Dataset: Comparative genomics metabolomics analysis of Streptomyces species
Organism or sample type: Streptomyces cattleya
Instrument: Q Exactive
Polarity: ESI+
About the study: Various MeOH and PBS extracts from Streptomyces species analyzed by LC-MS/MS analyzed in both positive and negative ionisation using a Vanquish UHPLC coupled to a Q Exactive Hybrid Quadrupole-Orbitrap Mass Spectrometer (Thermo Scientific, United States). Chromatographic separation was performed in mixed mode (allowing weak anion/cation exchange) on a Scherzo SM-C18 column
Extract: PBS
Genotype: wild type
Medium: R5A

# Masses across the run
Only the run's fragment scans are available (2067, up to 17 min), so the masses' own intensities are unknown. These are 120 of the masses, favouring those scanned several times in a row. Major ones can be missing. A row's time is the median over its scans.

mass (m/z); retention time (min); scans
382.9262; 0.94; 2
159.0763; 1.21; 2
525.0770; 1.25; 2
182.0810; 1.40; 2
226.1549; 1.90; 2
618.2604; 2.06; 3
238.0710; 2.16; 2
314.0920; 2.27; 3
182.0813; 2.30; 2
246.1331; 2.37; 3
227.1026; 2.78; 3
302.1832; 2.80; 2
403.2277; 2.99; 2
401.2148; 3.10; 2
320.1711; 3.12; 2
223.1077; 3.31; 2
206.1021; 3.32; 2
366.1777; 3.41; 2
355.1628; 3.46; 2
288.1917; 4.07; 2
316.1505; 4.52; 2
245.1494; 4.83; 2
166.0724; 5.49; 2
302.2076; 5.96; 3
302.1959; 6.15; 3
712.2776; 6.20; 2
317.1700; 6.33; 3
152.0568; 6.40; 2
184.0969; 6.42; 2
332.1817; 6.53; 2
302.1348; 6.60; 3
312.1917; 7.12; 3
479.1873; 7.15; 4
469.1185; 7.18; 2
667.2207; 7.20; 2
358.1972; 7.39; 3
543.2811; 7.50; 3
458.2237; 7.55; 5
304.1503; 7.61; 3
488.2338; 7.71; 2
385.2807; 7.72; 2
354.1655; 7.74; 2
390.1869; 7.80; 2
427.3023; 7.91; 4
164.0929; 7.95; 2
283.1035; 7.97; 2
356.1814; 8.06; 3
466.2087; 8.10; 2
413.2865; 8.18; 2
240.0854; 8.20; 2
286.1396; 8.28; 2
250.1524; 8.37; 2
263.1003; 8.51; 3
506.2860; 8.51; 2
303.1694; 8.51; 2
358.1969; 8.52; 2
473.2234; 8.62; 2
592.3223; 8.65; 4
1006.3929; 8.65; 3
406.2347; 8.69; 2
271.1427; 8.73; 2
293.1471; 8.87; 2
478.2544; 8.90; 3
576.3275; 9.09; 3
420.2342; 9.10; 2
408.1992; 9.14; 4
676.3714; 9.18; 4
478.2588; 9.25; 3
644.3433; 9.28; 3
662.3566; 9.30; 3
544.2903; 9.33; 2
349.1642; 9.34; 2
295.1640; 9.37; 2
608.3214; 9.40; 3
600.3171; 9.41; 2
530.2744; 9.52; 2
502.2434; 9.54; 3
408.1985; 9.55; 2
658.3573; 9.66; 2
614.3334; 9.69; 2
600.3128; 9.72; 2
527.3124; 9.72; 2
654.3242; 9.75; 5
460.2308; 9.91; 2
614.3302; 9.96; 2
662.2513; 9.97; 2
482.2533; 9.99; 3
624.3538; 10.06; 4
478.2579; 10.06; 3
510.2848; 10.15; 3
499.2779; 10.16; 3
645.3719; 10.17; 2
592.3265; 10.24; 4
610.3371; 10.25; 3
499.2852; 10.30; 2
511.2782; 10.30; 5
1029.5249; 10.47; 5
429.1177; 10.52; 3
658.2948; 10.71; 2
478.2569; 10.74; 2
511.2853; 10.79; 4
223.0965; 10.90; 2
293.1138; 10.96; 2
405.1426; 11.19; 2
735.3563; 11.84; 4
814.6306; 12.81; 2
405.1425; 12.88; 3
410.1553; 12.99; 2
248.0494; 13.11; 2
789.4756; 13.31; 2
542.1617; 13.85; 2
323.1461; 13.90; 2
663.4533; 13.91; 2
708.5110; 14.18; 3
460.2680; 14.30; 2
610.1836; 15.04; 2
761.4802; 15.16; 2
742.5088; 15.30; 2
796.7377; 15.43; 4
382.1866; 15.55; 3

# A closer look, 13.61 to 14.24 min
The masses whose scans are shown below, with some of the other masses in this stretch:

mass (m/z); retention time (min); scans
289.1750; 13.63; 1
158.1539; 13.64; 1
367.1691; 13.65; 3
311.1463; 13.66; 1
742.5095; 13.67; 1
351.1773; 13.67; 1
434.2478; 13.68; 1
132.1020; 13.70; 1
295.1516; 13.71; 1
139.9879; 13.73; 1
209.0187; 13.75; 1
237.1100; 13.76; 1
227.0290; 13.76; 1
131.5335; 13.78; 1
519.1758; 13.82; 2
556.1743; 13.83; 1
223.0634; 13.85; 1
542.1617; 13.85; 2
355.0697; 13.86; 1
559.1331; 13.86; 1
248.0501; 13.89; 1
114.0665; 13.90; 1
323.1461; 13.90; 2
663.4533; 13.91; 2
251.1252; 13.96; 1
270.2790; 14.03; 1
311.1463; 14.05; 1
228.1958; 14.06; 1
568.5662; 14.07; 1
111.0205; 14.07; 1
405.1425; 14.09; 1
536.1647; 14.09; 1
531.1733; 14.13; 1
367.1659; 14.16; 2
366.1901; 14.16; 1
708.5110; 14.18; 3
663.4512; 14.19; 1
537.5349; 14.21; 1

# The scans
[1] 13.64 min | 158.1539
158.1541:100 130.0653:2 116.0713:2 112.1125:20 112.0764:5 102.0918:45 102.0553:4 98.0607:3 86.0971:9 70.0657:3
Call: C9H20NO+; most likely C9H19NO as [M+H]+. No structure assigned.
Peak assignments:
158.1541 = C9H20NO+ precursor
112.1125 = C7H14N+ loss of C2H6O
102.0918 = C5H12NO+ loss of C4H8
86.0971 = C5H12N+ loss of C4H8O
70.0657 = C4H8N+ loss of C5H12O
Chance of each structure for C9H19NO [M+H]+:
N,N-dibutylformamide, CCCCN(C=O)CCCC: 12%
N-(2-methylpropyl)pentanamide, CCCCC(=O)NCC(C)C: 4%
other: 84%

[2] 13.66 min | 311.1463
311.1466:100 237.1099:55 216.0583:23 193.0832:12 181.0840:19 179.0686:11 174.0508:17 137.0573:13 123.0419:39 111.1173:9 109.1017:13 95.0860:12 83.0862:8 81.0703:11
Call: Best ion formula, uncertain: C14H24NaO6+.
Peak assignments:
311.1466 = C14H24NaO6+ precursor
237.1099 = C11H18NaO4+ loss of C3H6O2
193.0832 = C9H14NaO3+
181.0840 = C8H14NaO3+
179.0686 = C8H12NaO3+
137.0573 = C6H10NaO2+
123.0419 = C5H8NaO2+
111.1173 = C8H15+
109.1017 = C8H13+
95.0860 = C7H11+
83.0862 = C6H11+
81.0703 = C6H9+

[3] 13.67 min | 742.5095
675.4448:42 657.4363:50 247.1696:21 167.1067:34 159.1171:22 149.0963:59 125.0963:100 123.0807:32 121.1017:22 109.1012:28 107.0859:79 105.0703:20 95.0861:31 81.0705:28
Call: Tentatively Nigericin, COC1CC(CC2CCC(C)C(C(C)C(=O)O)O2)OC2(OC(C)(C3CCC(C)(C4OC(C5OC(O)(CO)C(C)CC5C)CC4C)O3)CC2C)C1C (C40H68O11, [M+NH4]+).
Peak assignments:
657.4363 = C39H61O8+
247.1696 = C16H23O2+
167.1067 = C10H15O2+
159.1171 = C12H15+
149.0963 = C10H13O+
125.0963 = C8H13O+
123.0807 = C8H11O+
121.1017 = C9H13+
109.1012 = C8H13+
107.0859 = C8H11+
105.0703 = C8H9+
95.0861 = C7H11+
81.0705 = C6H9+
Chance of each structure for C40H68O11 [M+NH4]+:
Nigericin, COC1CC(CC2CCC(C)C(C(C)C(=O)O)O2)OC2(OC(C)(C3CCC(C)(C4OC(C5OC(O)(CO)C(C)CC5C)CC4C)O3)CC2C)C1C: 52%
Abierixin, COC1CC(CC(O)CCC(C)C=C(C)C(=O)O)OC2(OC(C)(C3CCC(C)(C4OC(C5OC(O)(CO)C(C)CC5C)CC4C)O3)CC2C)C1C: 12%
CC1CC(C)C(O)(CO)OC1C1CC(C)C(C2(C)CCC(C3(C)CC(C)C4(OC(CC5CCC(C)C(C(C)C(=O)O)O5)CC(CO)C4C)O3)O2)O1: 4%
other: 32%

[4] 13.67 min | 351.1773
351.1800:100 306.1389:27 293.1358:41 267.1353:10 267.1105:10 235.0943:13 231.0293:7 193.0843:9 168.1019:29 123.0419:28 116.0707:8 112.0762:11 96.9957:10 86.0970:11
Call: Small ions: 116.0707 C5H10NO2+, 112.0762 C6H10NO+, 86.0970 C5H12N+. Possible markers: 86.0970 (leucine or isoleucine immonium). Formula: undetermined. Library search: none.

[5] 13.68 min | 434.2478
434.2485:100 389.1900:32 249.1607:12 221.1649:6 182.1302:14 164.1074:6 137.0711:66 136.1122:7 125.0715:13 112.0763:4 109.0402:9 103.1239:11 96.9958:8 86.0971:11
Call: Mass differences fit C2H7N to 389.1900. Small ions: 164.1074 C10H14NO+, 137.0711 C7H9N2O+, 136.1122 C9H14N+, 125.0715 C6H9N2O+, 112.0763 C6H10NO+, 109.0402 C5H5N2O+, 86.0971 C5H12N+. Possible markers: 86.0971 (leucine or isoleucine immonium). Formula: undetermined. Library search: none.

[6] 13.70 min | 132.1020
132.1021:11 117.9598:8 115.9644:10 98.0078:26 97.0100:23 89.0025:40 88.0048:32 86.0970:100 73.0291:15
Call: C6H14NO2+; most likely C6H13NO2 as [M+H]+. No structure assigned.

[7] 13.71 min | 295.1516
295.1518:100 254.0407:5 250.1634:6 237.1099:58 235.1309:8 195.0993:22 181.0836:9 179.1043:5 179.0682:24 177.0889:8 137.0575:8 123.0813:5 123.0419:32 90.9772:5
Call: C14H24NaO5+; most likely C14H24O5 as [M+Na]+. No structure assigned.
Peak assignments:
295.1518 = C14H24NaO5+ precursor
237.1099 = C11H18NaO4+ loss of C3H6O
235.1309 = C12H20NaO3+ loss of C2H4O2
195.0993 = C9H16NaO3+
181.0836 = C8H14NaO3+
179.1043 = C9H16NaO2+
179.0682 = C8H12NaO3+
177.0889 = C9H14NaO2+
137.0575 = C6H10NaO2+
123.0813 = C8H11O+
123.0419 = C5H8NaO2+

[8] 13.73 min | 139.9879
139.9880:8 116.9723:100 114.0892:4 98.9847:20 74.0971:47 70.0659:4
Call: Likely inorganic or metal-containing ion. This scan alone may not settle the call.

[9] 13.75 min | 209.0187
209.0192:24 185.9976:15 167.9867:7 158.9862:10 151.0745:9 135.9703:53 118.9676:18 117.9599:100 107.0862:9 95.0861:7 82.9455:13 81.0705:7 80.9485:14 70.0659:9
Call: Formula: undetermined. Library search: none.

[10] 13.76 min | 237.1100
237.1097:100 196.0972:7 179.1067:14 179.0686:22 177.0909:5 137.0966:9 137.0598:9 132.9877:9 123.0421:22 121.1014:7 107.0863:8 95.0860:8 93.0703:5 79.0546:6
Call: C11H18NaO4+; most likely C11H18O4 as [M+Na]+. No structure assigned.
Peak assignments:
237.1097 = C11H18NaO4+ precursor
179.1067 = C11H15O2+
179.0686 = C8H12NaO3+ loss of C3H6O
177.0909 = C11H13O2+
137.0966 = C9H13O+
137.0598 = C8H9O2+
123.0421 = C5H8NaO2+
121.1014 = C9H13+
107.0863 = C8H11+
95.0860 = C7H11+
93.0703 = C7H9+
79.0546 = C6H7+

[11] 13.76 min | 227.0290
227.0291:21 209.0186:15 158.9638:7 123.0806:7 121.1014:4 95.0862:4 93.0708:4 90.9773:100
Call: Mass differences fit H2O to 209.0186. Ranked ion formulas (unconfirmed): C10H12O2PS+ 0.24. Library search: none.

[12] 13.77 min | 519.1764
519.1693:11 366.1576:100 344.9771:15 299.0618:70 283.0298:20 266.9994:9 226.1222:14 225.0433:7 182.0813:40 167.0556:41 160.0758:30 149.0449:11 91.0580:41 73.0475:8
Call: Small ions: 149.0449 C5H9O5+. Formula: undetermined. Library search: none.

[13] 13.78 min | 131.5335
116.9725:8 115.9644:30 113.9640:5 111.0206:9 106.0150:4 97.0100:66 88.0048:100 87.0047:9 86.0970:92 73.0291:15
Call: Formula: undetermined. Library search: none.

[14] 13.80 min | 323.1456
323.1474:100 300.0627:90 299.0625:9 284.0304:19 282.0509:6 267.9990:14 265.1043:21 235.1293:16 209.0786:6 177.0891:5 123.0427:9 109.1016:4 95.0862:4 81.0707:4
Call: Best ion formula, uncertain: C15H24NaO6+. This scan alone may not settle the call.

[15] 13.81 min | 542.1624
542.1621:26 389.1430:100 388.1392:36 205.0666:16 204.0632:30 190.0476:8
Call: Ranked ion formulas (unconfirmed): C23H32N3O8S2+ 0.09. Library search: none.

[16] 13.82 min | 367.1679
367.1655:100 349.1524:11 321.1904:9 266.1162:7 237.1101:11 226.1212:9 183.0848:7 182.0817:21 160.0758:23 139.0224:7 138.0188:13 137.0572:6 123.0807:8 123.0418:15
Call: Small ions: 123.0807 C8H11O+. Formula: undetermined. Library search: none.

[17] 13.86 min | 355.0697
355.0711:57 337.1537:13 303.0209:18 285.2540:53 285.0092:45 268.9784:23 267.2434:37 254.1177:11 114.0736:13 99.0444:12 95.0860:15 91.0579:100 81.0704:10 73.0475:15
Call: Small ions: 99.0444 C5H7O2+, 95.0860 C7H11+, 81.0704 C6H9+. Formula: undetermined. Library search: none.

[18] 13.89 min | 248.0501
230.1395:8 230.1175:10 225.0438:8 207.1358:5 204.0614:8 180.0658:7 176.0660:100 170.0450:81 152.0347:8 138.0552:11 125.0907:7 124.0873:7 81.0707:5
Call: Formula: undetermined. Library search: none.

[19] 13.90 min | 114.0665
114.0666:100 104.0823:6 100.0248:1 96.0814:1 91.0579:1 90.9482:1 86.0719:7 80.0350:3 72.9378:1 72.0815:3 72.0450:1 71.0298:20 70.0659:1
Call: Best ion formula, uncertain: C4H8N3O+. The call may need more than this one scan.

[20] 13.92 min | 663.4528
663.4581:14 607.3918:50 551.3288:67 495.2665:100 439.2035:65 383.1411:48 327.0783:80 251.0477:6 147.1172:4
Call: Mass differences fit C4H8 to 607.3918. Ranked ion formulas (unconfirmed): C42H64O4P+ 0.47. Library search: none.

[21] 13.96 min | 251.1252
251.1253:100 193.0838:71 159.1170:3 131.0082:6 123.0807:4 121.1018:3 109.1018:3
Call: C12H20NaO4+; most likely C12H20O4 as [M+Na]+. No structure assigned.
Peak assignments:
251.1253 = C12H20NaO4+ precursor
193.0838 = C9H14NaO3+ loss of C3H6O
159.1170 = C12H15+
123.0807 = C8H11O+
121.1018 = C9H13+
109.1018 = C8H13+

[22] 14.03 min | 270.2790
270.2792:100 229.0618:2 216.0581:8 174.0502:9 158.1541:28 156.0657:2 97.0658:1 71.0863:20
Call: C17H36NO+; most likely C17H35NO as [M+H]+. No structure assigned.
Peak assignments:
270.2792 = C17H36NO+ precursor
158.1541 = C9H20NO+
97.0658 = C6H9O+
71.0863 = C5H11+

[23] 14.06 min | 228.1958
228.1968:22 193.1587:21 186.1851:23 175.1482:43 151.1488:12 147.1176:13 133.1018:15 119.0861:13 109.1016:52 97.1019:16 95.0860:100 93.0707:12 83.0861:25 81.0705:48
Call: Ion formula C13H26NO2+; adduct and structure open.
Peak assignments:
228.1968 = C13H26NO2+ precursor
193.1587 = C13H21O+ loss of H2O + NH3
186.1851 = C11H24NO+ loss of C2H2O
175.1482 = C13H19+ loss of 2 H2O + NH3
151.1488 = C11H19+ loss of C2H7NO2
147.1176 = C11H15+
133.1018 = C10H13+
119.0861 = C9H11+
109.1016 = C8H13+
97.1019 = C7H13+
95.0860 = C7H11+
93.0707 = C7H9+
83.0861 = C6H11+
81.0705 = C6H9+

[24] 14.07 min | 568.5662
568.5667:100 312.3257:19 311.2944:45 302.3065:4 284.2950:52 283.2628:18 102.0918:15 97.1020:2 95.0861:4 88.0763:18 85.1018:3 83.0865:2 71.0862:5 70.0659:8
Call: Ion formula C36H74NO3+; adduct and structure open. Class: Fatty Acyls.
Peak assignments:
568.5667 = C36H74NO3+ precursor
312.3257 = C20H42NO+
311.2944 = C20H39O2+
302.3065 = C18H40NO2+
284.2950 = C18H38NO+
283.2628 = C18H35O2+
97.1020 = C7H13+
95.0861 = C7H11+
85.1018 = C6H13+
83.0865 = C6H11+
71.0862 = C5H11+

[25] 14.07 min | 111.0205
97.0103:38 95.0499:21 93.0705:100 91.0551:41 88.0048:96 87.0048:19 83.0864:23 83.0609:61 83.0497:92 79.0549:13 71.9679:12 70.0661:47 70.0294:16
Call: Formula: undetermined. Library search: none.

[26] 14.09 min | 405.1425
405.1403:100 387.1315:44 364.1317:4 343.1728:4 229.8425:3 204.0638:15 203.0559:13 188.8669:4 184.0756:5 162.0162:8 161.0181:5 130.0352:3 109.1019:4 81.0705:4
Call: Small ions: 109.1019 C8H13+, 81.0705 C6H9+. Ranked ion formulas (unconfirmed): C21H22N2NaO5+ 0.19. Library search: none.

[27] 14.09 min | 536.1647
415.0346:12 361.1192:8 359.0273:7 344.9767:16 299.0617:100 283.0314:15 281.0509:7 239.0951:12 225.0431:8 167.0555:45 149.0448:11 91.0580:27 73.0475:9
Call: Likely siloxane background ion.

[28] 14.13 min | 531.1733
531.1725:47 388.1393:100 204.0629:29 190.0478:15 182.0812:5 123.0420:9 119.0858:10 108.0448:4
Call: Small ions: 119.0858 C9H11+. Ranked ion formulas (unconfirmed): C27H28N2NaO8+ 0.30. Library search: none.

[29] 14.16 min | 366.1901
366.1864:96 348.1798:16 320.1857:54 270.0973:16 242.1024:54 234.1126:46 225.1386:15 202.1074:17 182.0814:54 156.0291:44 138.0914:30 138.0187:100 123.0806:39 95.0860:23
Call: Mass differences fit H2O to 348.1798, CH2O2 to 320.1857. Ranked ion formulas (unconfirmed): C19H28NO6+ 0.86. The first would be C19H27NO6 as [M+H]+. Assuming C19H28NO6+: peaks explained: 320.1857 C18H26NO4+, 270.0973 C12H16NO6+, 242.1024 C11H16NO5+, 234.1126 C13H16NO3+, 202.1074 C9H16NO4+, 182.0814 C9H12NO3+, 156.0291 C6H6NO4+, 138.0914 C8H12NO+, 138.0187 C6H4NO3+, 123.0806 C8H11O+, 95.0860 C7H11+. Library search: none.

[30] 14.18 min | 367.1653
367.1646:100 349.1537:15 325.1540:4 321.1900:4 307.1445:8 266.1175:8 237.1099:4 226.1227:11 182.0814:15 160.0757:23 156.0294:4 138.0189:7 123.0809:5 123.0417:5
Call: Ion formula C21H23N2O4+; adduct and structure open.
Peak assignments:
367.1646 = C21H23N2O4+ precursor
307.1445 = C19H19N2O2+ loss of C2H4O2
266.1175 = C17H16NO2+
226.1227 = C15H16NO+
182.0814 = C9H12NO3+
160.0757 = C10H10NO+
156.0294 = C6H6NO4+
138.0189 = C6H4NO3+
123.0809 = C8H11O+

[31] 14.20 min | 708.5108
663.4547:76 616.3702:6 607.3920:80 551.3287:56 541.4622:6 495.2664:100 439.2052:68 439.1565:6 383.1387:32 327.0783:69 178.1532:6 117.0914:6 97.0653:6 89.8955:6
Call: Mass differences fit C2H7N to 663.4547. Small ions: 117.0914 C6H13O2+, 97.0653 C6H9O+. Formula: undetermined. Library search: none.

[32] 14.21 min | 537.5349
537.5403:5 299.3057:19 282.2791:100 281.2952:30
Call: [M+H]+ of C34H68N2O2; probably N-[2-(hexadecanoylamino)ethyl]hexadecanamide, CCCCCCCCCCCCCCCC(=O)NCCNC(=O)CCCCCCCCCCCCCCC or a near isomer.
Peak assignments:
537.5403 = C34H69N2O2+ precursor
299.3057 = C18H39N2O+
282.2791 = C18H36NO+
281.2952 = C18H37N2+

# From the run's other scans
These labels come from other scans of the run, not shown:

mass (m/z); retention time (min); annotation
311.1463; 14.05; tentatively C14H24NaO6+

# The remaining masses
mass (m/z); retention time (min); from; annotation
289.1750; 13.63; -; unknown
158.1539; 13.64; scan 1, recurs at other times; probably C9H19NO [M+H]+ (perhaps background, or a peak's tail)
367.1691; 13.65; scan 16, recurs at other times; unknown (perhaps background, or a peak's tail)
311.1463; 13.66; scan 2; tentatively C14H24NaO6+
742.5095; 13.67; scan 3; tentatively Nigericin, C40H68O11 [M+NH4]+
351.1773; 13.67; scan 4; unknown
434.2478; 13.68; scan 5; unknown
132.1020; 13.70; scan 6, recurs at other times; probably C6H13NO2 [M+H]+ (perhaps background, or a peak's tail)
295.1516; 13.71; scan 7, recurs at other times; probably C14H24O5 [M+Na]+ (perhaps background, or a peak's tail)
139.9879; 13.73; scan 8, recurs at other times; probably an inorganic or metal-containing ion (perhaps background, or a peak's tail)
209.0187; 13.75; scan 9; unknown
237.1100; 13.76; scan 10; probably C11H18O4 [M+Na]+
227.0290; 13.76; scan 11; unknown
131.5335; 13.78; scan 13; unknown
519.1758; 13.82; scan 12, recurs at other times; unknown (perhaps background, or a peak's tail)
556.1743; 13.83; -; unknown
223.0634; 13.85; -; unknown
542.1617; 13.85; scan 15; unknown
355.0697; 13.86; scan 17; unknown
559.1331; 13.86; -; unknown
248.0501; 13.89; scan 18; unknown
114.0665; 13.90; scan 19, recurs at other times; tentatively C4H8N3O+ (perhaps background, or a peak's tail)
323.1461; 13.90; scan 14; tentatively C15H24NaO6+
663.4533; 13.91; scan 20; unknown
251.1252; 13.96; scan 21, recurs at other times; probably C12H20O4 [M+Na]+ (perhaps background, or a peak's tail)
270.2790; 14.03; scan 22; probably C17H35NO [M+H]+
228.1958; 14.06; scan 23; C13H26NO2+
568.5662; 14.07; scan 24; C36H74NO3+
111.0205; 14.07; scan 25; unknown
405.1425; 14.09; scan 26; unknown
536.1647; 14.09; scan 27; probably a siloxane background ion
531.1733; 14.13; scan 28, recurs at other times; unknown (perhaps background, or a peak's tail)
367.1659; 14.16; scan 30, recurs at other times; C21H23N2O4+ (perhaps background, or a peak's tail)
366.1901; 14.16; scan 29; unknown
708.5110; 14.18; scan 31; unknown
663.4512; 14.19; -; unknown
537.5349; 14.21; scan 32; likely N-[2-(hexadecanoylamino)ethyl]hexadecanamide or an isomer, C34H68N2O2 [M+H]+, usually a lab contaminant